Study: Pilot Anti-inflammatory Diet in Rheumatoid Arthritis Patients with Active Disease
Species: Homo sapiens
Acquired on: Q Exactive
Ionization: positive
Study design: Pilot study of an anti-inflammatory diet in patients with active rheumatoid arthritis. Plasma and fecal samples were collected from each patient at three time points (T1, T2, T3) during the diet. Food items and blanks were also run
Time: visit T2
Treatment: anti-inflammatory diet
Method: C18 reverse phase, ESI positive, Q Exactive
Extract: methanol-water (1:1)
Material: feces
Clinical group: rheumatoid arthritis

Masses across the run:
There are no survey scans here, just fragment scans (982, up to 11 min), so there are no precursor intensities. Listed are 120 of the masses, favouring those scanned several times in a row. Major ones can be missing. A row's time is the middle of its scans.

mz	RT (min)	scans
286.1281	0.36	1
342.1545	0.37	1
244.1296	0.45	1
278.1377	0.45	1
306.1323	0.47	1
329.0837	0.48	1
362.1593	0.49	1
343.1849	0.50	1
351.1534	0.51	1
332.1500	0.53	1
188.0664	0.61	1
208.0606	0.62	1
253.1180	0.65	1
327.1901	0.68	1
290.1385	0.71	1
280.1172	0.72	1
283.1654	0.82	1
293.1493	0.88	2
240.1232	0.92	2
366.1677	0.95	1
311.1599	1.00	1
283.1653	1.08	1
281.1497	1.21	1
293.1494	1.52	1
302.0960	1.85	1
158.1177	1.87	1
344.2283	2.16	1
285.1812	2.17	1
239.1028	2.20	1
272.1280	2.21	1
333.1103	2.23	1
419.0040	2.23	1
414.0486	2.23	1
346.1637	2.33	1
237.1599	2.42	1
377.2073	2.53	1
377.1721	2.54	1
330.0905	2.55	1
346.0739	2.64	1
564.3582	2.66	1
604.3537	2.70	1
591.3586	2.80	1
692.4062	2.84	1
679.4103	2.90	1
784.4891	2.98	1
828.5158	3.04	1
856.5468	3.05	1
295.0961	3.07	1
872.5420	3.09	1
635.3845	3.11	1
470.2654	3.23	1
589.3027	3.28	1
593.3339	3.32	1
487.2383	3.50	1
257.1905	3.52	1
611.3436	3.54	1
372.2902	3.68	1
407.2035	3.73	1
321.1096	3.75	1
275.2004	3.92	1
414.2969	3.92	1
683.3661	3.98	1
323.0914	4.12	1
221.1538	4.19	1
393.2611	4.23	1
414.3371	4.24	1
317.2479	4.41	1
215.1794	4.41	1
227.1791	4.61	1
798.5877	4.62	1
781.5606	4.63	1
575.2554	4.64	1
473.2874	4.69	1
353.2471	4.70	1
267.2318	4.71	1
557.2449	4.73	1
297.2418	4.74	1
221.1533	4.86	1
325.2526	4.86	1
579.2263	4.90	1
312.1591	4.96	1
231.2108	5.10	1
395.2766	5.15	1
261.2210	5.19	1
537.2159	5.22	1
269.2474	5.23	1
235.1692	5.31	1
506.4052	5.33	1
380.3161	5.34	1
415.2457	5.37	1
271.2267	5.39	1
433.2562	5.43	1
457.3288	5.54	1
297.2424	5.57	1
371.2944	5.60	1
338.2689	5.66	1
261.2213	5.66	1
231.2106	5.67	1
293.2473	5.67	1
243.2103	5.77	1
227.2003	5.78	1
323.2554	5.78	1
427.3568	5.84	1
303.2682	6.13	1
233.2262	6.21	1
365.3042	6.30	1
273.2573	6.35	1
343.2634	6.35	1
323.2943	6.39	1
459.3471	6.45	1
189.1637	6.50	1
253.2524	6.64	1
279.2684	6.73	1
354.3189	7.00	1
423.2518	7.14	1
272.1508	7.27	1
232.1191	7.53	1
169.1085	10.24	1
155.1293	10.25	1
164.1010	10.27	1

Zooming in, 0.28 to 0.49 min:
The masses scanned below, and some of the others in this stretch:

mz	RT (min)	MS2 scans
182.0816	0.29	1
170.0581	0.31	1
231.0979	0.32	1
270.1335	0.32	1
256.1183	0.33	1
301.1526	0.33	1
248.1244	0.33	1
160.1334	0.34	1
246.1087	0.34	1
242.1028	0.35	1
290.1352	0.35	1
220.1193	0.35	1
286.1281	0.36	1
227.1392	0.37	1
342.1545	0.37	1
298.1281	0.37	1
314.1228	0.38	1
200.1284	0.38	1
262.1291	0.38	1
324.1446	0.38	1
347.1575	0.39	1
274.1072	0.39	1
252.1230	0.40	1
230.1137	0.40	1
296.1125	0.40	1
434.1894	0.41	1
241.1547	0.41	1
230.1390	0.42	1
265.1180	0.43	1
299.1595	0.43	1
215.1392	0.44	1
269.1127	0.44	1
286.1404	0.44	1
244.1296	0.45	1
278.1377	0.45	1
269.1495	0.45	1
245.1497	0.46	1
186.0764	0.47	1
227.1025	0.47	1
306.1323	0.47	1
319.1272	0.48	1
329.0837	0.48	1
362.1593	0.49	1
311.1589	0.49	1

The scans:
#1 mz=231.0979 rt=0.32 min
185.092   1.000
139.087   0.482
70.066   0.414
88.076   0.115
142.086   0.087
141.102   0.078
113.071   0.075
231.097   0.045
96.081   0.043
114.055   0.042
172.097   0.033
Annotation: Composition C9H15N2O5+; not identified further. (p = 0.99). Likely class: Carboxylic acids and derivatives.
Peaks:
70.066 C4H8N+
88.076 C4H10NO+
96.081 C6H10N+
113.071 C5H9N2O+
114.055 C5H8NO2+
139.087 C7H11N2O+
141.102 C7H13N2O+
142.086 C7H12NO2+
185.092 C8H13N2O3+
231.097 C9H15N2O5+ (precursor)

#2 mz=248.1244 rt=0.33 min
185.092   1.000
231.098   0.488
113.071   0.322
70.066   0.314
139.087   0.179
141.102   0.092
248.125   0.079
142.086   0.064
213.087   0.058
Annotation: Level 2: C9H17N3O5 | [M+H]+ | CC(NC(CCCNC(N)=O)C(=O)O)C(=O)O.
Peaks:
70.066 C4H8N+
113.071 C5H9N2O+
139.087 C7H11N2O+
141.102 C7H13N2O+
142.086 C7H12NO2+
185.092 C8H13N2O3+
213.087 C9H13N2O4+
231.098 C9H15N2O5+
248.125 C9H18N3O5+ (precursor)

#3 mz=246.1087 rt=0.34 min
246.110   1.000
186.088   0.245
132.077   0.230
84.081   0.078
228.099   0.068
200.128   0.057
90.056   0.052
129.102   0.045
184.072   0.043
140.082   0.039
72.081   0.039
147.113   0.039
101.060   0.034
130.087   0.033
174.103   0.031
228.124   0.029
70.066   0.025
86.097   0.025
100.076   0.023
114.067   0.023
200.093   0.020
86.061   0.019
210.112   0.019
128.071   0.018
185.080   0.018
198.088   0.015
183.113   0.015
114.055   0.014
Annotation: Composition C9H16N3O5+; not identified further. (p = 0.97).
Peaks:
70.066 C4H8N+
72.081 C4H10N+
84.081 C5H10N+
86.061 C4H8NO+
86.097 C5H12N+
90.056 C3H8NO2+
100.076 C5H10NO+
101.060 C5H9O2+
114.055 C5H8NO2+
114.067 C4H8N3O+
128.071 C6H10NO2+
129.102 C6H13N2O+
130.087 C6H12NO2+
132.077 C4H10N3O2+
140.082 C6H10N3O+
147.113 C6H15N2O2+
186.088 C7H12N3O3+
198.088 C8H12N3O3+
228.099 C9H14N3O4+
246.110 C9H16N3O5+ (precursor)

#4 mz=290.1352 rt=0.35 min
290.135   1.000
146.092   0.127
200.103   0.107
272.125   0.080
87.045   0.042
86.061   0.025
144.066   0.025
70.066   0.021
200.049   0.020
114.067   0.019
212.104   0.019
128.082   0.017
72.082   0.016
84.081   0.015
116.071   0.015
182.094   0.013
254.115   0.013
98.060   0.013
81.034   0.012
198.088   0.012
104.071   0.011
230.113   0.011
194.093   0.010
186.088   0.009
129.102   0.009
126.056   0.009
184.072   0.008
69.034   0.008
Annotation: Composition C11H20N3O6+; not identified further. (p = 0.93).
Peaks:
69.034 C4H5O+
70.066 C4H8N+
72.082 C4H10N+
81.034 C5H5O+
84.081 C5H10N+
86.061 C4H8NO+
87.045 C4H7O2+
98.060 C5H8NO+
104.071 C4H10NO2+
114.067 C4H8N3O+
116.071 C5H10NO2+
126.056 C6H8NO2+
128.082 C5H10N3O+
129.102 C6H13N2O+
144.066 C6H10NO3+
146.092 C5H12N3O2+
182.094 C8H12N3O2+
186.088 C7H12N3O3+
194.093 C9H12N3O2+
198.088 C8H12N3O3+
200.103 C8H14N3O3+
254.115 C11H16N3O4+
272.125 C11H18N3O5+
290.135 C11H20N3O6+ (precursor)

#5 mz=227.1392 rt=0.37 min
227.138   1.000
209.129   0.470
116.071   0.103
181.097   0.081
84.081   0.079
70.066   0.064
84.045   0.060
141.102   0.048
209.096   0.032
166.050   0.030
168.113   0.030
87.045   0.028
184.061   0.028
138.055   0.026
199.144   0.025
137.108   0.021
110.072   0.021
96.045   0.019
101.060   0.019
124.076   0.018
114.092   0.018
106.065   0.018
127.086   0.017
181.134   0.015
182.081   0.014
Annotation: Ion C11H19N2O3+, likely [M+H]+ of C11H18N2O3; structure open. (p = 0.82).
Peaks:
70.066 C4H8N+
84.045 C4H6NO+
84.081 C5H10N+
87.045 C4H7O2+
116.071 C5H10NO2+
137.108 C8H13N2+
138.055 C7H8NO2+
141.102 C7H13N2O+
181.097 C9H13N2O2+
199.144 C10H19N2O2+
209.129 C11H17N2O2+
227.138 C11H19N2O3+ (precursor)

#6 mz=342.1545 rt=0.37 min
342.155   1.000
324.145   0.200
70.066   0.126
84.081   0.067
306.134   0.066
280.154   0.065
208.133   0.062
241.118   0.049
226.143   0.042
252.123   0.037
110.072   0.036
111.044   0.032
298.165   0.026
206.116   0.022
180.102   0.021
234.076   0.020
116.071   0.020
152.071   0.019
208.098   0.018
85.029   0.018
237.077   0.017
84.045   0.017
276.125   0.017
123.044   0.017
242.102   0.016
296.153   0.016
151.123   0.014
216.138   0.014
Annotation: Best ion formula, uncertain: C16H24NO7+. (p = 0.88).
Peaks:
70.066 C4H8N+
84.045 C4H6NO+
84.081 C5H10N+
85.029 C4H5O2+
111.044 C6H7O2+
116.071 C5H10NO2+
123.044 C7H7O2+
152.071 C8H10NO2+
180.102 C10H14NO2+
208.098 C11H14NO3+
208.133 C12H18NO2+
216.138 C14H18NO+
237.077 C12H13O5+
242.102 C11H16NO5+
252.123 C13H18NO4+
276.125 C15H18NO4+
280.154 C15H22NO4+
298.165 C15H24NO5+
306.134 C16H20NO5+
324.145 C16H22NO6+
342.155 C16H24NO7+ (precursor)

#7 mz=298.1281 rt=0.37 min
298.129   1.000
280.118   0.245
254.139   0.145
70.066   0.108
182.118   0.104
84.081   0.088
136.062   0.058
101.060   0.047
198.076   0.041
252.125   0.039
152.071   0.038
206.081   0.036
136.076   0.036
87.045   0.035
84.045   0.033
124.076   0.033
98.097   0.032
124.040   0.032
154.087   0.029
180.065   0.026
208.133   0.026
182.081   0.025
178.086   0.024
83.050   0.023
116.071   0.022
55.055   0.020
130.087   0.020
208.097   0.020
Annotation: Composition C14H20NO6+; not identified further. (p = 0.97).
Peaks:
55.055 C4H7+
70.066 C4H8N+
83.050 C5H7O+
84.045 C4H6NO+
84.081 C5H10N+
87.045 C4H7O2+
98.097 C6H12N+
101.060 C5H9O2+
116.071 C5H10NO2+
124.040 C6H6NO2+
124.076 C7H10NO+
130.087 C6H12NO2+
136.076 C8H10NO+
152.071 C8H10NO2+
154.087 C8H12NO2+
178.086 C10H12NO2+
180.065 C9H10NO3+
182.081 C9H12NO3+
182.118 C10H16NO2+
198.076 C9H12NO4+
206.081 C11H12NO3+
208.097 C11H14NO3+
208.133 C12H18NO2+
254.139 C13H20NO4+
280.118 C14H18NO5+
298.129 C14H20NO6+ (precursor)
Candidates for C14H19NO6 [M+H]+, with the chance of each:
O=C(O)CCCC(NCCc1ccc(O)c(O)c1)C(=O)O (0.15)
CC(C)C(NC(Cc1ccc(O)c(O)c1)C(=O)O)C(=O)O (0.10)
O=C(O)CCCCNC(Cc1ccc(O)c(O)c1)C(=O)O (in silico) (0.04)
other (0.71)

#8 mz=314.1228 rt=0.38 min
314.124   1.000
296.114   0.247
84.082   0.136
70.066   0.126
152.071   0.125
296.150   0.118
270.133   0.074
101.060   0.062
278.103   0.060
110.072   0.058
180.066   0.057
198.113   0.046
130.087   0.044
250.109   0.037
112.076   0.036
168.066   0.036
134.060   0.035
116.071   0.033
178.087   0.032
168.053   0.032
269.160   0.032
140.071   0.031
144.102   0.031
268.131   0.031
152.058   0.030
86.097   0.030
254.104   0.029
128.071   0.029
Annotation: Best ion formula, uncertain: C14H20NO7+. (p = 0.56).
Peaks:
70.066 C4H8N+
84.082 C5H10N+
86.097 C5H12N+
101.060 C5H9O2+
112.076 C6H10NO+
116.071 C5H10NO2+
128.071 C6H10NO2+
130.087 C6H12NO2+
134.060 C8H8NO+
140.071 C7H10NO2+
144.102 C7H14NO2+
152.071 C8H10NO2+
168.066 C8H10NO3+
178.087 C10H12NO2+
180.066 C9H10NO3+
198.113 C10H16NO3+
250.109 C13H16NO4+
254.104 C12H16NO5+
270.133 C13H20NO5+
278.103 C14H16NO5+
296.114 C14H18NO6+
314.124 C14H20NO7+ (precursor)

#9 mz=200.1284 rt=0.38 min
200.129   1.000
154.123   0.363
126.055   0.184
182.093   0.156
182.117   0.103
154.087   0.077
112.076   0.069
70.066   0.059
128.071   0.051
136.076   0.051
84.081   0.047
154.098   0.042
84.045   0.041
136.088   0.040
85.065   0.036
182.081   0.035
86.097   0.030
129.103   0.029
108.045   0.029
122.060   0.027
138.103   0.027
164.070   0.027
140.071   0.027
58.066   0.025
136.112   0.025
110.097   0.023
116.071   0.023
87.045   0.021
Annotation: Ion C10H18NO3+, likely [M+H]+ of C10H17NO3; structure open. (p = 0.91).
Peaks:
58.066 C3H8N+
70.066 C4H8N+
84.045 C4H6NO+
84.081 C5H10N+
85.065 C5H9O+
86.097 C5H12N+
87.045 C4H7O2+
108.045 C6H6NO+
110.097 C7H12N+
112.076 C6H10NO+
116.071 C5H10NO2+
122.060 C7H8NO+
126.055 C6H8NO2+
128.071 C6H10NO2+
136.076 C8H10NO+
136.112 C9H14N+
140.071 C7H10NO2+
154.087 C8H12NO2+
154.123 C9H16NO+
182.093 C10H14O3+•
182.117 C10H16NO2+
200.129 C10H18NO3+ (precursor)

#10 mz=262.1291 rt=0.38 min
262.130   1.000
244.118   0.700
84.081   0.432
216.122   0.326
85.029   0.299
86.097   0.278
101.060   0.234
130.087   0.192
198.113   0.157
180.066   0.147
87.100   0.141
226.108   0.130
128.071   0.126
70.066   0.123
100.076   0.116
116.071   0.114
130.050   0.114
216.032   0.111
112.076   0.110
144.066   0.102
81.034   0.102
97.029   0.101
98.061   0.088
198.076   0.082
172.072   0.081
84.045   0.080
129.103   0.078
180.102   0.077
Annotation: [M+H]+ of CAR 4:1;O2, C11H19NO6 (rule-based lipid annotation). Only the carbons, unsaturation and extra oxygens of the chain are known.
Peaks:
70.066 C4H8N+
81.034 C5H5O+
84.045 C4H6NO+
84.081 C5H10N+
85.029 C4H5O2+
86.097 C5H12N+
97.029 C5H5O2+
98.061 C5H8NO+
100.076 C5H10NO+
101.060 C5H9O2+
112.076 C6H10NO+
116.071 C5H10NO2+
128.071 C6H10NO2+
130.050 C5H8NO3+
130.087 C6H12NO2+
144.066 C6H10NO3+
180.066 C9H10NO3+
180.102 C10H14NO2+
198.076 C9H12NO4+
198.113 C10H16NO3+
226.108 C11H16NO4+
244.118 C11H18NO5+
262.130 C11H20NO6+ (precursor)

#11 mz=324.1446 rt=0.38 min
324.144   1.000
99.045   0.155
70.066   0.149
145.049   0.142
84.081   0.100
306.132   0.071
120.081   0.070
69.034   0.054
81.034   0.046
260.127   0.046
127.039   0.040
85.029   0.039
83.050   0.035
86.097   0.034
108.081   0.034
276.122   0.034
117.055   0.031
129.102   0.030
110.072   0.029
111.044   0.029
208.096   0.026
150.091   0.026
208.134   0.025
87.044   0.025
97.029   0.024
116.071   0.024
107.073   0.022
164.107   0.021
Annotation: Best ion formula, uncertain: C16H22NO6+. (p = 0.53).
Peaks:
69.034 C4H5O+
70.066 C4H8N+
81.034 C5H5O+
83.050 C5H7O+
84.081 C5H10N+
85.029 C4H5O2+
86.097 C5H12N+
87.044 C4H7O2+
97.029 C5H5O2+
99.045 C5H7O2+
107.073 C7H9N+•
108.081 C7H10N+
111.044 C6H7O2+
116.071 C5H10NO2+
117.055 C5H9O3+
120.081 C8H10N+
127.039 C6H7O3+
145.049 C6H9O4+
150.091 C9H12NO+
164.107 C10H14NO+
208.134 C12H18NO2+
324.144 C16H22NO6+ (precursor)

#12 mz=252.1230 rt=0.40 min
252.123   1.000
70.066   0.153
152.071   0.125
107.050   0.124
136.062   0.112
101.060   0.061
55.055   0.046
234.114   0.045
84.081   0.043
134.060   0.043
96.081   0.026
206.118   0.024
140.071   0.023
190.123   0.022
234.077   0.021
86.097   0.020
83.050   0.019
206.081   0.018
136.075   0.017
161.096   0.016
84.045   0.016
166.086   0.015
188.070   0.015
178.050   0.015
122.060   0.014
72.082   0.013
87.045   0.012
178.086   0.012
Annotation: Composition C13H18NO4+; not identified further. (p = 1.00).
Peaks:
55.055 C4H7+
70.066 C4H8N+
72.082 C4H10N+
83.050 C5H7O+
84.045 C4H6NO+
84.081 C5H10N+
86.097 C5H12N+
87.045 C4H7O2+
96.081 C6H10N+
101.060 C5H9O2+
107.050 C7H7O+
122.060 C7H8NO+
134.060 C8H8NO+
136.075 C8H10NO+
140.071 C7H10NO2+
152.071 C8H10NO2+
161.096 C11H13O+
166.086 C9H12NO2+
178.050 C9H8NO3+
178.086 C10H12NO2+
188.070 C11H10NO2+
190.123 C12H16NO+
206.081 C11H12NO3+
206.118 C12H16NO2+
252.123 C13H18NO4+ (precursor)

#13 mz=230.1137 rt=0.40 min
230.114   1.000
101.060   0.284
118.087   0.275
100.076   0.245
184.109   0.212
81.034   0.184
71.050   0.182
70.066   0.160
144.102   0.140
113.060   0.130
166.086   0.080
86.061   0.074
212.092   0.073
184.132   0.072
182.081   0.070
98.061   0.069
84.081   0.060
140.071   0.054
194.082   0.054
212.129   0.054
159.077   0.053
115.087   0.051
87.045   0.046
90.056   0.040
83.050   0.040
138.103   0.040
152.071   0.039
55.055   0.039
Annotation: Composition C9H16N3O4+; not identified further. (p = 0.94).
Peaks:
55.055 C4H7+
70.066 C4H8N+
71.050 C4H7O+
81.034 C5H5O+
83.050 C5H7O+
84.081 C5H10N+
86.061 C4H8NO+
87.045 C4H7O2+
90.056 C3H8NO2+
98.061 C5H8NO+
100.076 C5H10NO+
101.060 C5H9O2+
113.060 C6H9O2+
115.087 C5H11N2O+
118.087 C5H12NO2+
138.103 C7H12N3+
140.071 C7H10NO2+
144.102 C7H14NO2+
152.071 C8H10NO2+
159.077 C6H11N2O3+
184.109 C8H14N3O2+
230.114 C9H16N3O4+ (precursor)

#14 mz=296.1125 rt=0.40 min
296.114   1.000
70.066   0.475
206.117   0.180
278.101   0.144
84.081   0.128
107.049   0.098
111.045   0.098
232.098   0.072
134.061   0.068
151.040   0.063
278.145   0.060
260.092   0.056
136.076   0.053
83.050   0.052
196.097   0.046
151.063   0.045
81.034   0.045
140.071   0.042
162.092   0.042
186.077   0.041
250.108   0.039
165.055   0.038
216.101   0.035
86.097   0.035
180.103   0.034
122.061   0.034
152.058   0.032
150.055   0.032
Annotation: Ion C14H18NO6+, likely [M+H]+ of C14H17NO6; structure open. (p = 0.82).
Peaks:
70.066 C4H8N+
81.034 C5H5O+
83.050 C5H7O+
84.081 C5H10N+
86.097 C5H12N+
107.049 C7H7O+
111.045 C6H7O2+
122.061 C7H8NO+
134.061 C8H8NO+
136.076 C8H10NO+
140.071 C7H10NO2+
150.055 C8H8NO2+
151.040 C8H7O3+
162.092 C10H12NO+
165.055 C9H9O3+
180.103 C10H14NO2+
186.077 C8H12NO4+
196.097 C10H14NO3+
206.117 C12H16NO2+
232.098 C13H14NO3+
250.108 C13H16NO4+
260.092 C14H14NO4+
296.114 C14H18NO6+ (precursor)

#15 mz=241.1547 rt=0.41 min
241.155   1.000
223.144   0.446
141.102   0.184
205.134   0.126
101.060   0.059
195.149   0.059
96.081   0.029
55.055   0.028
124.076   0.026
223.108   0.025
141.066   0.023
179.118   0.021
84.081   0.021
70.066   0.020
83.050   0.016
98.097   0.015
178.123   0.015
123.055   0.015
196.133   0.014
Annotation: Composition C12H21N2O3+; not identified further. (p = 0.99).
Peaks:
55.055 C4H7+
70.066 C4H8N+
84.081 C5H10N+
96.081 C6H10N+
101.060 C5H9O2+
124.076 C7H10NO+
141.066 C6H9N2O2+
141.102 C7H13N2O+
179.118 C10H15N2O+
195.149 C11H19N2O+
205.134 C12H17N2O+
223.144 C12H19N2O2+
241.155 C12H21N2O3+ (precursor)
Candidates for C12H20N2O3 [M+H]+, with the chance of each:
O=C(O)CCCCN1CCCC2C(=O)NCC21 (0.17)
other (0.83)

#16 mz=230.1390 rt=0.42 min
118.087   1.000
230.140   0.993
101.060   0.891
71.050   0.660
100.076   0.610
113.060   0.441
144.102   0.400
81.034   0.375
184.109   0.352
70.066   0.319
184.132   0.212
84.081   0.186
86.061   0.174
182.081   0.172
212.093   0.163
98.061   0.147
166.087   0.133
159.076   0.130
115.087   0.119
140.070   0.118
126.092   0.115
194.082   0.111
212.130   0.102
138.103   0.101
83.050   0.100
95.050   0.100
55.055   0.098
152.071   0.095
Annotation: Ion C11H20NO4+, likely [M+H]+ of C11H19NO4; structure open. (p = 0.88).
Peaks:
55.055 C4H7+
70.066 C4H8N+
71.050 C4H7O+
81.034 C5H5O+
83.050 C5H7O+
84.081 C5H10N+
86.061 C4H8NO+
95.050 C6H7O+
98.061 C5H8NO+
100.076 C5H10NO+
101.060 C5H9O2+
113.060 C6H9O2+
118.087 C5H12NO2+
126.092 C7H12NO+
140.070 C7H10NO2+
144.102 C7H14NO2+
152.071 C8H10NO2+
166.087 C9H12NO2+
182.081 C9H12NO3+
230.140 C11H20NO4+ (precursor)
Candidates for C11H19NO4 [M+H]+, with the chance of each:
3-methyl-2-(5-oxohexanoylamino)butanoic acid, CC(=O)CCCC(=O)NC(C(=O)O)C(C)C (0.26)
CCCC(=O)CC(=O)NC(C(=O)O)C(C)C (in silico) (0.04)
other (0.70)

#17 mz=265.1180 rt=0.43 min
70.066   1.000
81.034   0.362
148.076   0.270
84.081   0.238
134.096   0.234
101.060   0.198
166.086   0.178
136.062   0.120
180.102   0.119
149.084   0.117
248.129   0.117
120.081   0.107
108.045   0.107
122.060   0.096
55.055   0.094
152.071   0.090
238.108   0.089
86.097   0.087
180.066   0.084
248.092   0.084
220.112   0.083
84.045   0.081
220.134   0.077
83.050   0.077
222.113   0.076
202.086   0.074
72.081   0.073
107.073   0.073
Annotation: Best ion formula, uncertain: C13H17N2O4+. (p = 0.54).
Peaks:
55.055 C4H7+
70.066 C4H8N+
72.081 C4H10N+
81.034 C5H5O+
83.050 C5H7O+
84.045 C4H6NO+
84.081 C5H10N+
86.097 C5H12N+
101.060 C5H9O2+
108.045 C6H6NO+
120.081 C8H10N+
122.060 C7H8NO+
134.096 C9H12N+
148.076 C9H10NO+
149.084 C9H11NO+•
152.071 C8H10NO2+
166.086 C9H12NO2+
180.066 C9H10NO3+
180.102 C10H14NO2+
202.086 C12H12NO2+
222.113 C12H16NO3+
238.108 C12H16NO4+
248.092 C13H14NO4+

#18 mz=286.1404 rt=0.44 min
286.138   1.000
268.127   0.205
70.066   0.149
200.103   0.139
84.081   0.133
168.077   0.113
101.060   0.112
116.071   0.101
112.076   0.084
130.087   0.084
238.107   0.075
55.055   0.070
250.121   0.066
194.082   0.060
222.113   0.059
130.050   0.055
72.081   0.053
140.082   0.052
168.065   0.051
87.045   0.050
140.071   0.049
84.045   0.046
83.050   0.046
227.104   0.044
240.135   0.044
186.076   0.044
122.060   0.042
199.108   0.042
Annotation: Neutral losses: 2 H2O to 250.121, CH2O2 to 240.135, C6H10O4 to 140.082. Fragments with one fitting formula: 168.077 C7H10N3O2+, 140.082 C6H10N3O+, 140.071 C7H10NO2+, 130.087 C6H12NO2+, 130.050 C5H8NO3+, 122.060 C7H8NO+, 116.071 C5H10NO2+, 112.076 C6H10NO+, 101.060 C5H9O2+, 87.045 C4H7O2+, 84.081 C5H10N+, 84.045 C4H6NO+, 83.050 C5H7O+, 72.081 C4H10N+, 70.066 C4H8N+. Commonly read as 84.081 (lysine or pipecolate immonium), 84.045 (glutamate or glutamine fragment), 70.066 (proline immonium), though other structures fit. No formula scored well. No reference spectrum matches.

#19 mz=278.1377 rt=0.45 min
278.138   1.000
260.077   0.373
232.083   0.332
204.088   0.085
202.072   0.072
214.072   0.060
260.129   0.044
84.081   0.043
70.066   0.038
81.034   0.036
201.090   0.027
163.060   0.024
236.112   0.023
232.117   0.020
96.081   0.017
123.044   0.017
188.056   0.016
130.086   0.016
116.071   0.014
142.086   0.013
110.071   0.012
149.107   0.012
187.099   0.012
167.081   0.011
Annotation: Neutral losses: H2O to 260.129. Fragments with one fitting formula: 84.081 C5H10N+, 81.034 C5H5O+, 70.066 C4H8N+. No formula scored well. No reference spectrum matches.

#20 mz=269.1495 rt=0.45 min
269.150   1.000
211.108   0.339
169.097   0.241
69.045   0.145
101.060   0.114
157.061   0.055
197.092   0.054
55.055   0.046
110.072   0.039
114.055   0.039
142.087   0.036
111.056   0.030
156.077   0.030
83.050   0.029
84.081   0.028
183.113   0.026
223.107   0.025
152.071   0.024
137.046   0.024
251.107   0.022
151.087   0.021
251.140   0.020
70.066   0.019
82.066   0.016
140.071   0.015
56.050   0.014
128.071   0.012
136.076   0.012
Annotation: Best ion formula, uncertain: C13H21N2O4+. (p = 0.81).
Peaks:
55.055 C4H7+
56.050 C3H6N+
69.045 C3H5N2+
70.066 C4H8N+
82.066 C5H8N+
83.050 C5H7O+
84.081 C5H10N+
101.060 C5H9O2+
111.056 C5H7N2O+
114.055 C5H8NO2+
140.071 C7H10NO2+
142.087 C7H12NO2+
151.087 C8H11N2O+
152.071 C8H10NO2+
157.061 C6H9N2O3+
169.097 C8H13N2O2+
183.113 C9H15N2O2+
197.092 C9H13N2O3+
211.108 C10H15N2O3+
251.140 C13H19N2O3+
269.150 C13H21N2O4+ (precursor)

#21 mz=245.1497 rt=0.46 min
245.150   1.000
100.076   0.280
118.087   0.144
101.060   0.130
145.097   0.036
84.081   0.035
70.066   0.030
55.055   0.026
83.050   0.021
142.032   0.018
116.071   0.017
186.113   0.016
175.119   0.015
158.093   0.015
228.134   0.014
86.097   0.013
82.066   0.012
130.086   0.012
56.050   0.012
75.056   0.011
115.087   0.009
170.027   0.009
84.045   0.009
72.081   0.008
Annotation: Composition C11H21N2O4+; not identified further. (p = 0.98).
Peaks:
55.055 C4H7+
56.050 C3H6N+
70.066 C4H8N+
82.066 C5H8N+
83.050 C5H7O+
84.081 C5H10N+
86.097 C5H12N+
100.076 C5H10NO+
101.060 C5H9O2+
116.071 C5H10NO2+
118.087 C5H12NO2+
130.086 C6H12NO2+
145.097 C6H13N2O2+
186.113 C9H16NO3+
245.150 C11H21N2O4+ (precursor)

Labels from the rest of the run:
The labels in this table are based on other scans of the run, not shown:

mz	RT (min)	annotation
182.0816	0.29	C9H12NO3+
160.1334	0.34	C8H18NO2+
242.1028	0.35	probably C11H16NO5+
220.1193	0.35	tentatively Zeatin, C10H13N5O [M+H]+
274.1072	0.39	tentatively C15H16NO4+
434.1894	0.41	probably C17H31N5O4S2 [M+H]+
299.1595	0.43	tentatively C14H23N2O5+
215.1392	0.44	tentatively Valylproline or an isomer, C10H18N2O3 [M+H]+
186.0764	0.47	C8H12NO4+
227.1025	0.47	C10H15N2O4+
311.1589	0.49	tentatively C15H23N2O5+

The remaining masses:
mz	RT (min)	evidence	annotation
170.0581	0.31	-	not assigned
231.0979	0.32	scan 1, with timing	probably [M+H-NH3]+ of the molecule that gives 248.1244 (putatively CC(NC(CCCNC(N)=O)C(=O)O)C(=O)O)
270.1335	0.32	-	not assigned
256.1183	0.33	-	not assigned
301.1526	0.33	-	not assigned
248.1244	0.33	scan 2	putatively CC(NC(CCCNC(N)=O)C(=O)O)C(=O)O, C9H17N3O5 [M+H]+
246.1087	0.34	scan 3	C9H16N3O5+
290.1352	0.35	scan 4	C11H20N3O6+
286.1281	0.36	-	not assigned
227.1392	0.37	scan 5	probably C11H18N2O3 [M+H]+
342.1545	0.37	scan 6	tentatively C16H24NO7+
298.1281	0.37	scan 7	C14H20NO6+
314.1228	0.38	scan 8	tentatively C14H20NO7+
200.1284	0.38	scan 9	probably C10H17NO3 [M+H]+
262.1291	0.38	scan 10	CAR 4:1;O2, C11H19NO6 [M+H]+
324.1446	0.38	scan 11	tentatively C16H22NO6+
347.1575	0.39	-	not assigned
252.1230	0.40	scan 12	C13H18NO4+
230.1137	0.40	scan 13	C9H16N3O4+
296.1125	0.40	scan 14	probably C14H17NO6 [M+H]+
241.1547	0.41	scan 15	C12H21N2O3+
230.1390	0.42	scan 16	probably C11H19NO4 [M+H]+
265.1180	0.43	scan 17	tentatively C13H17N2O4+
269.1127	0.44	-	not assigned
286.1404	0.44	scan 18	not assigned
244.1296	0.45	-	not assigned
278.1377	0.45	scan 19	not assigned
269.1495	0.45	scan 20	tentatively C13H21N2O4+
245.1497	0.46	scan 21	C11H21N2O4+
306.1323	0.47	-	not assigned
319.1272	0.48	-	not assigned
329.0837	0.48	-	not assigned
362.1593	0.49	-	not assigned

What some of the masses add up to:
- At 0.33 min, 2 masses probably come from one molecule, putatively CC(NC(CCCNC(N)=O)C(=O)O)C(=O)O (C9H17N3O5): 248.1244 [M+H]+ and 231.0979 [M+H-NH3]+.